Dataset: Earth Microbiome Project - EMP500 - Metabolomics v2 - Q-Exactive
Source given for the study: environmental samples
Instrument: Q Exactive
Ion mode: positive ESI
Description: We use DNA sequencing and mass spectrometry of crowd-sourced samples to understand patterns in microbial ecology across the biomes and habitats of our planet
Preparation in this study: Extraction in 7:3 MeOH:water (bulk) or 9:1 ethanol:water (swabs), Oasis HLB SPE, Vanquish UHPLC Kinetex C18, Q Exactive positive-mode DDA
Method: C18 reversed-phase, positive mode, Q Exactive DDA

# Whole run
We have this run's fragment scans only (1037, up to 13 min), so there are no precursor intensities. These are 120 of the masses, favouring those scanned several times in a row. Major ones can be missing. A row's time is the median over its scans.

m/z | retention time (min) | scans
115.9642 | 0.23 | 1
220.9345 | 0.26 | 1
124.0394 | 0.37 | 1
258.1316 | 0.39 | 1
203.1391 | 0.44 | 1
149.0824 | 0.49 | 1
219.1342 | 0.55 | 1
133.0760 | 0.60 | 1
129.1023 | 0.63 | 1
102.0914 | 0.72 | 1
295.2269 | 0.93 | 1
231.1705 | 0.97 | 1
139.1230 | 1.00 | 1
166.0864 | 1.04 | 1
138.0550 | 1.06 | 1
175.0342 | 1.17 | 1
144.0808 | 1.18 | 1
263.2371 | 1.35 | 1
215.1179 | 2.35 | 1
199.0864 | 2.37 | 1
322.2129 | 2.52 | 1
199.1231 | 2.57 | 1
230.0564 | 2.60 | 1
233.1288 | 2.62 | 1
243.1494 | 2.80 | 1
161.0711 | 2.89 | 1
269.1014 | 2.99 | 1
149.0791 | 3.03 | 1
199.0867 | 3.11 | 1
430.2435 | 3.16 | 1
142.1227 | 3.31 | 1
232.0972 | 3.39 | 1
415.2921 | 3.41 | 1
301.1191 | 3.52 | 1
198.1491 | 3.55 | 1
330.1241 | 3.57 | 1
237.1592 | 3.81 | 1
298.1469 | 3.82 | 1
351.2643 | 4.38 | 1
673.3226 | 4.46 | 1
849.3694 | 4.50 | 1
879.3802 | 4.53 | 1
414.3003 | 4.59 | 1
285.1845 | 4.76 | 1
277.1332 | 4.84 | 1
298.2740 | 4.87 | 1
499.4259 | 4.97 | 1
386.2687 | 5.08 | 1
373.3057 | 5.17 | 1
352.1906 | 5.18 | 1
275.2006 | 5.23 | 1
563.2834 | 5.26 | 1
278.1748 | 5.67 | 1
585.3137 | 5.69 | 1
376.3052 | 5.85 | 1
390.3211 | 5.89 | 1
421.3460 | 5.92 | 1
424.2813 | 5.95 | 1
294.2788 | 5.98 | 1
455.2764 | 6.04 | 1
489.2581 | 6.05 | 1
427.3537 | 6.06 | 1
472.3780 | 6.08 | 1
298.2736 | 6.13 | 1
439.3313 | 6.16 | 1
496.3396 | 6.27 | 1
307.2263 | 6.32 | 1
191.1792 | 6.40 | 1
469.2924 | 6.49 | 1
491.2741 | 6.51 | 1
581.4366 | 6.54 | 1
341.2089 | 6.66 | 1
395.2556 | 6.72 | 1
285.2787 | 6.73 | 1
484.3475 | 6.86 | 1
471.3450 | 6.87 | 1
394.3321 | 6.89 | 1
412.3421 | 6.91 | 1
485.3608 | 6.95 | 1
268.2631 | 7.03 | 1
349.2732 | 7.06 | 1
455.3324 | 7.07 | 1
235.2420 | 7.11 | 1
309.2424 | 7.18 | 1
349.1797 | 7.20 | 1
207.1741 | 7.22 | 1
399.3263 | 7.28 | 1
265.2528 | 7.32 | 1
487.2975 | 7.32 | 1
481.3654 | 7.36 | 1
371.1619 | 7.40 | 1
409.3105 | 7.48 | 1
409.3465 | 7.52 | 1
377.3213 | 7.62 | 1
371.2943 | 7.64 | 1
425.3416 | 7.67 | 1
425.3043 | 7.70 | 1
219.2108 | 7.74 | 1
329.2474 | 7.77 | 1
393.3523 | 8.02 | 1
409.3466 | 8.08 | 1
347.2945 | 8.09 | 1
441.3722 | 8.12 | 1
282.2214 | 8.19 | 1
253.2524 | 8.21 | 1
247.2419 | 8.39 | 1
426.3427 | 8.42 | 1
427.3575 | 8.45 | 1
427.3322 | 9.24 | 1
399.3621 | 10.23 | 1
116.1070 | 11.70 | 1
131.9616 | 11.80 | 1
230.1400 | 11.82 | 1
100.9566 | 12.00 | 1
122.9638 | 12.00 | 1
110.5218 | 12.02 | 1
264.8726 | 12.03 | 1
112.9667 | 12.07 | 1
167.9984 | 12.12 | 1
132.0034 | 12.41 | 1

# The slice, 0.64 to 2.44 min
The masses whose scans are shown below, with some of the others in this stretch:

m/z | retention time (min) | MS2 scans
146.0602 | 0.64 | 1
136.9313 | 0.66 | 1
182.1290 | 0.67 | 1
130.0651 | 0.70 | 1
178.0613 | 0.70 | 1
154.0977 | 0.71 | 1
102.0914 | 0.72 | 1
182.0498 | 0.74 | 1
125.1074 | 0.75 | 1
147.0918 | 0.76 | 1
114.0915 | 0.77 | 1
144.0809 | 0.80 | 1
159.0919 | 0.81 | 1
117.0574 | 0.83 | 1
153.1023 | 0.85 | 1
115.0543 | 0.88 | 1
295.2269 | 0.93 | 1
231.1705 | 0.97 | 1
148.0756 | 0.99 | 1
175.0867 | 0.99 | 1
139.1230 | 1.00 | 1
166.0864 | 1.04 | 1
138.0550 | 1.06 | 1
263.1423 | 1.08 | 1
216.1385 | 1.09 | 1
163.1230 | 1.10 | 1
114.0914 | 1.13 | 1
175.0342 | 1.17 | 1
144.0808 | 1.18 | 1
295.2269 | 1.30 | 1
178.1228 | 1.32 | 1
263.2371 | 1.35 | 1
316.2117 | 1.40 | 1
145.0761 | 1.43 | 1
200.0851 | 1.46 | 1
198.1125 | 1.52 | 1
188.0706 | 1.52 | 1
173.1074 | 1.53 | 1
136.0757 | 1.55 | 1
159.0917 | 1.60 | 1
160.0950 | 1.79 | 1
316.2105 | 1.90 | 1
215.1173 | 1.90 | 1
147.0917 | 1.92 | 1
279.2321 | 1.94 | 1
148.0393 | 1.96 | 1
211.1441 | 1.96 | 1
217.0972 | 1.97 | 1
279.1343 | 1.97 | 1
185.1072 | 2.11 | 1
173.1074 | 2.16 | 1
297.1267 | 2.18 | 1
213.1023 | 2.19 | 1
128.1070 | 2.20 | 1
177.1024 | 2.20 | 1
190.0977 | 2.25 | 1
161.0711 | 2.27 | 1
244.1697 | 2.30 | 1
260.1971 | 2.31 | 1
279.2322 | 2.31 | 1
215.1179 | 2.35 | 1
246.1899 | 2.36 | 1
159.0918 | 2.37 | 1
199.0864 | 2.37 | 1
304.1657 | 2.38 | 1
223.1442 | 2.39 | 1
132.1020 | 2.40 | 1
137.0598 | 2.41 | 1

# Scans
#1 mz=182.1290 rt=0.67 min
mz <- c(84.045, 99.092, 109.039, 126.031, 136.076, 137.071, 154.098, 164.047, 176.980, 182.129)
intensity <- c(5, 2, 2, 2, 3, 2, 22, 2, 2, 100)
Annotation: Likely formula C9H15N3O ([M+H]+, ion C9H16N3O+). Estimated probability 0.96.
Structure candidates for C9H15N3O [M+H]+, most likely first: 2-(diethylamino)-4-methyl-1H-pyrimidin-6-one, CCN(CC)c1nc(C)cc(=O)[nH]1, p=0.49; other, p=0.51
Fragment ions: 84.045 C4H6NO+ (loss of C5H10N2); 99.092 C5H11N2+ (loss of C4H5NO); 109.039 C5H5N2O+ (loss of C4H11N); 136.076 C8H10NO+ (loss of CH6N2); 137.071 C7H9N2O+ (loss of C2H7N); 154.098 C7H12N3O+ (loss of C2H4); 182.129 C9H16N3O+ precursor

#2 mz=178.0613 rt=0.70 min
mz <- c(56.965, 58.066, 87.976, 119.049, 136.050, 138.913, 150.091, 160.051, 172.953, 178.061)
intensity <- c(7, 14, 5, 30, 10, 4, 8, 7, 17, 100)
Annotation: Likely formula C8H7N3O2 ([M+H]+, ion C8H8N3O2+).

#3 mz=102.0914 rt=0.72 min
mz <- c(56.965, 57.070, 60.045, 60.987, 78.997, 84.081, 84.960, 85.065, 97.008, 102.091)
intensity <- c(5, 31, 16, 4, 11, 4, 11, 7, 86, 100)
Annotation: Ion formula C5H12NO+; adduct and structure open.

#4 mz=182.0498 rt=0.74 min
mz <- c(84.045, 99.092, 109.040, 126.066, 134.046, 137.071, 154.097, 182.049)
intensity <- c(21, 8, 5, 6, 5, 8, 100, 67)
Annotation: By mass alone: 137.071 C7H9N2O+, 134.046 C5H4N5+, 109.040 C5H5N2O+. No confident formula. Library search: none.

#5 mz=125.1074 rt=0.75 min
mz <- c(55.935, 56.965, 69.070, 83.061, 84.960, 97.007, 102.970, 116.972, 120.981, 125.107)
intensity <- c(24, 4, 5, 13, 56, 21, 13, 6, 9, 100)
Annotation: Ion formula C7H13N2+; adduct and structure open. A better scan would help confirm this. Much of the strong signal is not assigned to this ion.

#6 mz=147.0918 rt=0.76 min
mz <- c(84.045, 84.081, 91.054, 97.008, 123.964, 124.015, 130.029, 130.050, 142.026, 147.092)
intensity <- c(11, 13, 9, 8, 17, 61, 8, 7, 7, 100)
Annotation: Best ion formula, uncertain: C9H11N2+. This ion alone may not settle the call.

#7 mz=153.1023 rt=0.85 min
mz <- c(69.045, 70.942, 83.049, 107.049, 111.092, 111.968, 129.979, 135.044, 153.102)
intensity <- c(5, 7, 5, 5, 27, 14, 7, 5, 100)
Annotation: Likely formula C8H12N2O ([M+H]+, ion C8H13N2O+). Estimated probability 0.90.
Fragment ions: 69.045 C3H5N2+ (loss of C5H8O); 83.049 C5H7O+ (loss of C3H6N2); 107.049 C7H7O+ (loss of CH6N2); 111.092 C6H11N2+ (loss of C2H2O); 153.102 C8H13N2O+ precursor

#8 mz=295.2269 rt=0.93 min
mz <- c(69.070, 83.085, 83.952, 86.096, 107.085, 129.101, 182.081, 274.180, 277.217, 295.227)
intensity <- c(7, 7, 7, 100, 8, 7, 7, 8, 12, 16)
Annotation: Mass differences fit H2O to 277.217. By mass alone: 107.085 C8H11+, 86.096 C5H12N+, 83.085 C6H11+, 69.070 C5H9+. Often a marker: 86.096 (leucine or isoleucine immonium); isomers are possible. No confident formula. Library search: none.

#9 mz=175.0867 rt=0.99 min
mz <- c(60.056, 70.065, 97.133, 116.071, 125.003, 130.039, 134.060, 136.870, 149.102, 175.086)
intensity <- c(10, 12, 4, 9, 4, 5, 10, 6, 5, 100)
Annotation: Best ion formula, uncertain: C10H11N2O+.

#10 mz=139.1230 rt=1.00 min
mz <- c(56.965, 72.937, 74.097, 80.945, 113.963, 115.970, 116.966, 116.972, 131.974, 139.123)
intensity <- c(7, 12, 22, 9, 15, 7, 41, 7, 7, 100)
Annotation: Best ion formula, uncertain: C8H15N2+. The call may need more than this one scan.

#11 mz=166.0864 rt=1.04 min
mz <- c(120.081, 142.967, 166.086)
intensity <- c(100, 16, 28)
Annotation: [M+H]+ of C9H11NO2, probably Phenylalanine, NC(Cc1ccccc1)C(=O)O. A better scan would help confirm this. Estimated probability 0.83.
Structure candidates for C9H11NO2 [M+H]+, most likely first: Phenylalanine, NC(Cc1ccccc1)C(=O)O, p=0.83; other, p=0.17
Fragment ions: 120.081 C8H10N+ phenylalanine immonium; 166.086 C9H12NO2+ precursor

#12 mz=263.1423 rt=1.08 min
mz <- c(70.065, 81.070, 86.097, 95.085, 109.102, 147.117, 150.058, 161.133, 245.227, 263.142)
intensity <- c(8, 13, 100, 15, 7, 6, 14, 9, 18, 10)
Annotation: Tentatively Leu-met, CSCCC(NC(=O)C(N)CC(C)C)C(=O)O or a related isomer (C11H22N2O3S, [M+H]+). A better scan would help confirm this. Estimated probability 0.69.
Structure candidates for C11H22N2O3S [M+H]+, most likely first: Leu-met, CSCCC(NC(=O)C(N)CC(C)C)C(=O)O, p=0.23; H-Ile-Met-OH, CCC(C)C(N)C(=O)NC(CCSC)C(=O)O, p=0.06; other, p=0.71
Fragment ions: 70.065 C4H8N+; 81.070 C6H9+; 86.097 C5H12N+; 95.085 C7H11+; 109.102 C8H13+; 150.058 C5H12NO2S+; 263.142 C11H23N2O3S+ precursor

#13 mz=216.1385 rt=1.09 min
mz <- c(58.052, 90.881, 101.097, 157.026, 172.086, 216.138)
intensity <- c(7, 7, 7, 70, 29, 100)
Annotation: Best ion formula, uncertain: C14H18NO+. A better scan would help confirm this.

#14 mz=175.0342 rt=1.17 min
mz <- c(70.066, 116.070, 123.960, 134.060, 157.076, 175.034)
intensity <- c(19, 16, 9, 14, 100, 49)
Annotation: No confident formula. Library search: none.

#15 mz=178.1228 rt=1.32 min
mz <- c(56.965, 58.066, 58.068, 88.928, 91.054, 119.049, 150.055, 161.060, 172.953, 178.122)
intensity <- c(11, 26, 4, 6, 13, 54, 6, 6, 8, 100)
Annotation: Ion formula C11H16NO+; adduct and structure open. A better scan would help confirm this. Estimated probability 0.98.
Structure candidates for C11H16NO [M]+, most likely first: (2-formylphenyl)methyl-trimethylazanium, C[N+](C)(C)Cc1ccccc1C=O, p=0.31; (3-formylphenyl)methyl-trimethylazanium, C[N+](C)(C)Cc1cccc(C=O)c1, p=0.11; trimethyl(phenacyl)azanium, C[N+](C)(C)CC(=O)c1ccccc1, p=0.11; (4-formylphenyl)methyl-trimethylazanium, C[N+](C)(C)Cc1ccc(C=O)cc1, p=0.05; [(E)-2-(4-hydroxyphenyl)ethenyl]-trimethylazanium, C[N+](C)(C)C=Cc1ccc(O)cc1, p=0.03; other, p=0.39
Fragment ions: 58.066 C3H8N+; 91.054 C7H7+ (loss of C4H9NO); 119.049 C8H7O+ (loss of C3H9N); 178.122 C11H16NO+ precursor

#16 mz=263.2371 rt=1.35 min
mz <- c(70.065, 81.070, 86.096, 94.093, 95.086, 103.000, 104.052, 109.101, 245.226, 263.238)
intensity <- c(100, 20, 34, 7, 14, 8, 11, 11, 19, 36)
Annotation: Mass differences fit H2O to 245.226. By mass alone: 109.101 C8H13+, 95.086 C7H11+, 81.070 C6H9+. No confident formula. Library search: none.

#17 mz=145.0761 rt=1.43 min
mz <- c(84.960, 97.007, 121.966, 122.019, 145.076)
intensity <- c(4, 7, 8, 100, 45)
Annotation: Best ion formula, uncertain: C9H9N2+. May be an in-source fragment. Much of the strong signal is not assigned to this ion.

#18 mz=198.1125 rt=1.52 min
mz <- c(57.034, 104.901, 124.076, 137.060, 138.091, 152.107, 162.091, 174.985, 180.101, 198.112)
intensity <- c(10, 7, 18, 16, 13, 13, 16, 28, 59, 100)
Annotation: Ion formula C10H16NO3+; adduct and structure open. Estimated probability 0.99.
Fragment ions: 57.034 C3H5O+; 124.076 C7H10NO+ (loss of C3H6O2); 137.060 C8H9O2+ (loss of C2H7NO); 138.091 C8H12NO+ (loss of C2H4O2); 152.107 C9H14NO+ (loss of CH2O2); 162.091 C10H12NO+ (loss of 2 H2O); 180.101 C10H14NO2+ (loss of H2O); 198.112 C10H16NO3+ precursor

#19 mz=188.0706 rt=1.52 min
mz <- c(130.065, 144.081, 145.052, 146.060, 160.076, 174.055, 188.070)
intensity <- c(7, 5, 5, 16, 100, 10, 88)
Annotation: Ion formula C11H10NO2+; adduct and structure open. Estimated probability 0.99.
Fragment ions: 130.065 C9H8N+ (loss of C2H2O2); 144.081 C10H10N+ (loss of CO2); 146.060 C9H8NO+ (loss of C2H2O); 160.076 C10H10NO+ (loss of CO); 174.055 C10H8NO2+ (loss of CH2); 188.070 C11H10NO2+ precursor

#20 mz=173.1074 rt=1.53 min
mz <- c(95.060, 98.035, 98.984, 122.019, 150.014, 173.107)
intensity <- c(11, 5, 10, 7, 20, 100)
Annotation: Best ion formula, uncertain: C11H13N2+. A better scan would help confirm this.

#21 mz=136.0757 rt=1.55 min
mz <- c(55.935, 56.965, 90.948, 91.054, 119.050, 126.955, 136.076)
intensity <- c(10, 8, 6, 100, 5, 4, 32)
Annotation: Ion formula C8H10NO+; adduct and structure open. Estimated probability 1.00.
Fragment ions: 91.054 C7H7+ (loss of CH3NO); 119.050 C8H7O+ (loss of NH3); 136.076 C8H10NO+ precursor

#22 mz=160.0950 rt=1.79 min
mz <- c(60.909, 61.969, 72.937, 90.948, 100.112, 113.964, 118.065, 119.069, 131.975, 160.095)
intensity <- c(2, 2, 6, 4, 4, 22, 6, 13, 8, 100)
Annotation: Best ion formula, uncertain: C10H11N2+. The selected precursor is its M+1 isotope peak.

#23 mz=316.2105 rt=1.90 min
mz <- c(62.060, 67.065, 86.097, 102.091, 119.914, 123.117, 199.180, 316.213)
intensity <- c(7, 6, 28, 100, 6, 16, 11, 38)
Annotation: Likely formula C16H29NO5 ([M+H]+, ion C16H30NO5+). Estimated probability 0.93. Class: Fatty Acyls.
Structure candidates for C16H29NO5 [M+H]+, most likely first: COC(=O)CCC(=O)OCCN1C(C)(C)CC(O)CC1(C)C, p=0.10; CC1(C)CC(OC(=O)CCCC(=O)O)CC(C)(C)N1CCO (in silico), p=0.04; COC(=O)CCC(=O)OC1CC(C)(C)N(CCO)C(C)(C)C1 (in silico), p=0.04; other, p=0.82
Fragment ions: 62.060 C2H8NO+; 86.097 C5H12N+; 102.091 C5H12NO+; 123.117 C9H15+; 316.213 C16H30NO5+ precursor

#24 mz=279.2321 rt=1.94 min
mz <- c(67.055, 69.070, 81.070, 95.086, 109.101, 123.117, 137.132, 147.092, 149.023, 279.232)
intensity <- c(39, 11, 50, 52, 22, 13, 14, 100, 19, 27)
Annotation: Ion formula C18H31O2+; adduct and structure open. Estimated probability 1.00.
Fragment ions: 67.055 C5H7+; 69.070 C5H9+; 81.070 C6H9+; 95.086 C7H11+; 109.101 C8H13+; 123.117 C9H15+; 137.132 C10H17+; 279.232 C18H31O2+ precursor

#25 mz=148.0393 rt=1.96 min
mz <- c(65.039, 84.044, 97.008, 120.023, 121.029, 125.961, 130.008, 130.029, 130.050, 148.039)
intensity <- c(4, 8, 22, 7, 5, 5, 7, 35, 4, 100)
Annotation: Likely formula C8H5NO2 ([M+H]+, ion C8H6NO2+).

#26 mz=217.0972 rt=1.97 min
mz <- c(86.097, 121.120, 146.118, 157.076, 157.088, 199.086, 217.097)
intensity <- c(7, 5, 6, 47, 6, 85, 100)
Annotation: Likely formula C12H12N2O2 ([M+H]+, ion C12H13N2O2+). Estimated probability 0.96.
Structure candidates for C12H12N2O2 [M+H]+, most likely first: 3-(5-phenyl-1H-imidazol-2-yl)propanoic acid, O=C(O)CCc1ncc(-c2ccccc2)[nH]1, p=0.44; other, p=0.56
Fragment ions: 157.076 C10H9N2+ (loss of C2H4O2); 199.086 C12H11N2O+ (loss of H2O); 217.097 C12H13N2O2+ precursor

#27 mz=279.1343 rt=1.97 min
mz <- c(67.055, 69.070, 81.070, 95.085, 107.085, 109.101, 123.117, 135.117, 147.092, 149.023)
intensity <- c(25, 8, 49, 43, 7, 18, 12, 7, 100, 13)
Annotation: Best ion formula, uncertain: C14H19N2O4+. This ion alone may not settle the call. Estimated probability 0.84.
Fragment ions: 67.055 C5H7+; 69.070 C5H9+; 81.070 C6H9+; 95.085 C7H11+; 107.085 C8H11+; 109.101 C8H13+; 123.117 C9H15+; 135.117 C10H15+; 147.092 C9H11N2+; 149.023 C8H5O3+

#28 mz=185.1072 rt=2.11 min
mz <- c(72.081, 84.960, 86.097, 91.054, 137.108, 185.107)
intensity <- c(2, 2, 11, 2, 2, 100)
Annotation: Likely formula C12H12N2 ([M+H]+, ion C12H13N2+).

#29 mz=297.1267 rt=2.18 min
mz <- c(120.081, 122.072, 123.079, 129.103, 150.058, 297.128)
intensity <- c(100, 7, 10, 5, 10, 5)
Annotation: H-Phe-Met-OH, CSCCC(NC(=O)C(N)Cc1ccccc1)C(=O)O or a close isomer (C14H20N2O3S, [M+H]+). Estimated probability 0.91.
Fragment ions: 120.081 C8H10N+; 129.103 C6H13N2O+; 150.058 C5H12NO2S+; 297.128 C14H21N2O3S+ precursor

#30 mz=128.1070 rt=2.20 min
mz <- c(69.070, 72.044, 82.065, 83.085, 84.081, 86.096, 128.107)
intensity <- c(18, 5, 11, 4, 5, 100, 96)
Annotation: Ion formula C7H14NO+; adduct and structure open. Estimated probability 1.00.
Structure candidates, most likely first: 3-Amino-5-methylhexanoic acid, CC(C)CC(N)CC(=O)O as [M+H-H2O]+, p=0.24; 4-butylazetidin-2-one, CCCCC1CC(=O)N1 as [M+H]+, p=0.05; 3-Amino-4-methylhexanoic acid, CCC(C)C(N)CC(=O)O as [M+H-H2O]+, p=0.04; 4-(2-methylpropyl)azetidin-2-one, CC(C)CC1CC(=O)N1 as [M+H]+, p=0.03; other, p=0.64
Fragment ions: 69.070 C5H9+ (loss of C2H5NO); 72.044 C3H6NO+ (loss of C4H8); 82.065 C5H8N+ (loss of C2H6O); 83.085 C6H11+ (loss of CH3NO); 84.081 C5H10N+ (loss of C2H4O); 86.096 C5H12N+ (loss of C2H2O); 128.107 C7H14NO+ precursor

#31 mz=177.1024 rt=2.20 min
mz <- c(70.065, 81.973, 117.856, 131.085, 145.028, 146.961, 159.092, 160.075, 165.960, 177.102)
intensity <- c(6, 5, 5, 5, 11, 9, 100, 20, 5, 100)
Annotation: Ion formula C10H13N2O+; adduct and structure open. Estimated probability 1.00.
Fragment ions: 70.065 C4H8N+; 159.092 C10H11N2+ (loss of H2O); 160.075 C10H10NO+ (loss of NH3); 177.102 C10H13N2O+ precursor

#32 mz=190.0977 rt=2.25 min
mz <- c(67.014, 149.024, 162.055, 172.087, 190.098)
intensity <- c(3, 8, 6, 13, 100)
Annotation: Likely formula C10H11N3O ([M+H]+, ion C10H12N3O+).

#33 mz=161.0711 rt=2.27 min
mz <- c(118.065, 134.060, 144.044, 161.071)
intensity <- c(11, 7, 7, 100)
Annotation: Likely formula C9H8N2O ([M+H]+, ion C9H9N2O+). Estimated probability 0.94.
Structure candidates for C9H8N2O [M+H]+, most likely first: 1H-indole-5-carboxamide, NC(=O)c1ccc2[nH]ccc2c1, p=0.47; 3-(4-methyl-3-pyridinyl)prop-2-ynamide, Cc1ccncc1C#CC(N)=O, p=0.10; 1H-cyclopenta[b]pyridine-5-carboxamide, NC(=O)c1ccc2[nH]cccc1-2, p=0.05; other, p=0.38
Fragment ions: 118.065 C8H8N+ (loss of HNCO); 134.060 C8H8NO+ (loss of HCN); 144.044 C9H6NO+ (loss of NH3); 161.071 C9H9N2O+ precursor

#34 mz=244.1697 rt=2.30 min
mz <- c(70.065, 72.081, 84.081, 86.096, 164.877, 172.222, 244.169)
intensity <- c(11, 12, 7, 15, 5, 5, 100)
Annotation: Likely formula C16H21NO ([M+H]+, ion C16H22NO+). Estimated probability 0.78.
Fragment ions: 70.065 C4H8N+; 72.081 C4H10N+; 84.081 C5H10N+; 86.096 C5H12N+; 244.169 C16H22NO+ precursor

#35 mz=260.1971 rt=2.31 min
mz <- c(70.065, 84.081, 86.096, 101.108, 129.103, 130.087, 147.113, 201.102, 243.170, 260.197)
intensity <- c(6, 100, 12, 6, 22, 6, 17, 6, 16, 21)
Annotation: Level 2: H-Lys-Leu-OH | C12H25N3O3 | [M+H]+ | CC(C)CC(NC(=O)C(N)CCCCN)C(=O)O Ambiguous: Lysyl-Isoleucine (CCC(C)C(NC(=O)C(N)CCCCN)C(=O)O) fits too.
Fragment ions: 84.081 C5H10N+; 86.096 C5H12N+; 101.108 C5H13N2+; 129.103 C6H13N2O+; 130.087 C6H12NO2+; 147.113 C6H15N2O2+; 243.170 C12H23N2O3+ (loss of NH3); 260.197 C12H26N3O3+ precursor

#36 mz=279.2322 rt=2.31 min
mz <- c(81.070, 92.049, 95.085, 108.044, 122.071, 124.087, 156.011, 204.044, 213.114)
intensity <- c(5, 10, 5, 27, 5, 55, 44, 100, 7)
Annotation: Ion formula C18H31O2+; adduct and structure open. A better scan would help confirm this. Much of the strong signal is not assigned to this ion.

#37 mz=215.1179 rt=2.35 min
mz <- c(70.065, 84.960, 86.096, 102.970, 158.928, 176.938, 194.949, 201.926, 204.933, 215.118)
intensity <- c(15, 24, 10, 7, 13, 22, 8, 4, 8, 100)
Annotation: By mass alone: 70.065 C4H8N+. Often a marker: 70.065 (proline immonium); isomers are possible. No confident formula. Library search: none.

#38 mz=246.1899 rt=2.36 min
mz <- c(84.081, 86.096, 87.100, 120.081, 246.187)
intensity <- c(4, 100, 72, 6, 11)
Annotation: Tentatively H-Leu-Ile-OH, CCC(C)C(NC(=O)C(N)CC(C)C)C(=O)O or a related isomer (C12H24N2O3, [M+H]+). The selected precursor is its M+1 isotope peak. Estimated probability 0.50.

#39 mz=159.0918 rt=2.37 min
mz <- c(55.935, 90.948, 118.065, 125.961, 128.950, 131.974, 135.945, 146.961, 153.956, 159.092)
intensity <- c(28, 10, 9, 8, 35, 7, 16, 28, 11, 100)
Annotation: Likely inorganic or metal-containing ion. Estimated probability 0.80.

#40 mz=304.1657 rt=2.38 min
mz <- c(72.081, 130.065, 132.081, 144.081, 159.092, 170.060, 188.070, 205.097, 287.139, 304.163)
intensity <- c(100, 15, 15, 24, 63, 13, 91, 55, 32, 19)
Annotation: C16H21N3O3, [M+H]+: Val-trp or an isomer (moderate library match). CC(C)C(N)C(=O)NC(Cc1c[nH]c2ccccc12)C(=O)O.
Fragment ions: 72.081 C4H10N+; 130.065 C9H8N+; 132.081 C9H10N+; 144.081 C10H10N+; 159.092 C10H11N2+; 170.060 C11H8NO+; 188.070 C11H10NO2+; 205.097 C11H13N2O2+ (loss of C5H9NO); 287.139 C16H19N2O3+ (loss of NH3); 304.163 C16H22N3O3+ precursor

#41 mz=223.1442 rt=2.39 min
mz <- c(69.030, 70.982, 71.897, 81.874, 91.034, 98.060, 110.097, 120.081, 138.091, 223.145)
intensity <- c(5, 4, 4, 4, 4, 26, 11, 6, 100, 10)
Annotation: Ion formula C12H19N2O2+; adduct and structure open. Estimated probability 0.99.
Fragment ions: 98.060 C5H8NO+; 110.097 C7H12N+; 120.081 C8H10N+; 138.091 C8H12NO+ (loss of C4H7NO); 223.145 C12H19N2O2+ precursor

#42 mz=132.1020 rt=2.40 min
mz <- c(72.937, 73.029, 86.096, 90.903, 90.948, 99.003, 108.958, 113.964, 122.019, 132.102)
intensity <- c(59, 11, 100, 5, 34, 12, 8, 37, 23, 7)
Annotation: Tentatively Leucine, CC(C)CC(N)C(=O)O or a related isomer (C6H13NO2, [M+H]+). Much of the strong signal is not assigned to this ion.

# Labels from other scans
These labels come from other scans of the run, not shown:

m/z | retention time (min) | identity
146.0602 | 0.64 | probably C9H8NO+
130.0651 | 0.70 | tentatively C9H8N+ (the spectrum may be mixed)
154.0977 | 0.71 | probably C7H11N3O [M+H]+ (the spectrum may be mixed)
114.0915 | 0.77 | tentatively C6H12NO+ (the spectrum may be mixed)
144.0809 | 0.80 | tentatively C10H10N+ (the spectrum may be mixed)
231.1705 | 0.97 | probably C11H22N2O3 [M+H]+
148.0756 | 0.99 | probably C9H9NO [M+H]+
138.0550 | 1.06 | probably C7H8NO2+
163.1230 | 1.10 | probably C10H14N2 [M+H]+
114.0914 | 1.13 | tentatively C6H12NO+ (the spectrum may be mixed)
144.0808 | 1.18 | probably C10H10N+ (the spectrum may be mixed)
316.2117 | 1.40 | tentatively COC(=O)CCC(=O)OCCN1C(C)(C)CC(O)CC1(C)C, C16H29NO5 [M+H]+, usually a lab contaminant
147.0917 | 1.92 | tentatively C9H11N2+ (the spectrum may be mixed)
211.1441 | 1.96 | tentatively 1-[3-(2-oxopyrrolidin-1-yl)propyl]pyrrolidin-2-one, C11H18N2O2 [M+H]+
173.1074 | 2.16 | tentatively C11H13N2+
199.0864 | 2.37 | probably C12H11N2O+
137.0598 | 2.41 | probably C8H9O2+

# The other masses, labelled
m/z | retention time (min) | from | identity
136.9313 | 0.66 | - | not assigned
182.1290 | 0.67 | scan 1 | probably C9H15N3O [M+H]+
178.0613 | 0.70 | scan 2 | probably C8H7N3O2 [M+H]+
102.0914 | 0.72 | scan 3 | probably C5H12NO+
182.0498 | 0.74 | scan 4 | not assigned
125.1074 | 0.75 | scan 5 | probably C7H13N2+ (the spectrum may be mixed)
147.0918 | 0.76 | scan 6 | tentatively C9H11N2+
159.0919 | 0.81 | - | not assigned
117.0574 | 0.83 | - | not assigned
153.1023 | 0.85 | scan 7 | probably C8H12N2O [M+H]+
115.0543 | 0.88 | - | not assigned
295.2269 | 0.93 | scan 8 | not assigned
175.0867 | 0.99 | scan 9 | tentatively C10H11N2O+
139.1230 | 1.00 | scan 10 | tentatively C8H15N2+
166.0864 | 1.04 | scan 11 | likely Phenylalanine, C9H11NO2 [M+H]+
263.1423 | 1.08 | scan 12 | tentatively Leu-met or an isomer, C11H22N2O3S [M+H]+
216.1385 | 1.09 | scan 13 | tentatively C14H18NO+
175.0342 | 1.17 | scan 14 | not assigned
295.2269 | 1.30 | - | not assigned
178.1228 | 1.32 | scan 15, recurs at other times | probably C11H16NO+ (perhaps background, or a peak's tail)
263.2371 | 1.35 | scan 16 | not assigned
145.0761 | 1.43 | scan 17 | tentatively C9H9N2+ (the spectrum may be mixed)
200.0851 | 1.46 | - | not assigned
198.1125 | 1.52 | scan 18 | C10H16NO3+
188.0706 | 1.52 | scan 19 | C11H10NO2+
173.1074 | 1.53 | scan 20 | tentatively C11H13N2+
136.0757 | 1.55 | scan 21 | C8H10NO+
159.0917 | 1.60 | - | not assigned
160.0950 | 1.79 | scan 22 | perhaps an isotope peak of C10H11N2+
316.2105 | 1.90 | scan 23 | probably C16H29NO5 [M+H]+
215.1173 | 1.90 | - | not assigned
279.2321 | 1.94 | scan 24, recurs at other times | C18H31O2+ (perhaps background, or a peak's tail)
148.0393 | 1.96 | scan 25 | probably C8H5NO2 [M+H]+
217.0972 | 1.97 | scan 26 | probably C12H12N2O2 [M+H]+
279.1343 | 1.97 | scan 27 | tentatively C14H19N2O4+
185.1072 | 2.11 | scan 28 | probably C12H12N2 [M+H]+
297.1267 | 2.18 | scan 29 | H-Phe-Met-OH or an isomer, C14H20N2O3S [M+H]+
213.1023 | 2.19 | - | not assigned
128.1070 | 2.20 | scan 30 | C7H14NO+
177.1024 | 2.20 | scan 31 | C10H13N2O+
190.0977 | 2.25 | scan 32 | probably C10H11N3O [M+H]+
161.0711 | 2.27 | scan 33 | probably C9H8N2O [M+H]+
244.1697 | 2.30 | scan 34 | probably C16H21NO [M+H]+
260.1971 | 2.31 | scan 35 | putatively H-Lys-Leu-OH or an isomer, C12H25N3O3 [M+H]+
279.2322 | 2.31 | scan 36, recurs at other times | probably C18H31O2+ (the spectrum may be mixed) (perhaps background, or a peak's tail)
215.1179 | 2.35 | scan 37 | not assigned
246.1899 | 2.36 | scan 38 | perhaps an isotope peak of C12H25N2O3+
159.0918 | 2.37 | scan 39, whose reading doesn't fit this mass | not assigned
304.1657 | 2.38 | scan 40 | tentatively Val-trp or an isomer, C16H21N3O3 [M+H]+
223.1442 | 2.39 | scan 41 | C12H19N2O2+
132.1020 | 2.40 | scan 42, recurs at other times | tentatively Leucine or an isomer, C6H13NO2 [M+H]+ (the spectrum may be mixed) (perhaps background, or a peak's tail)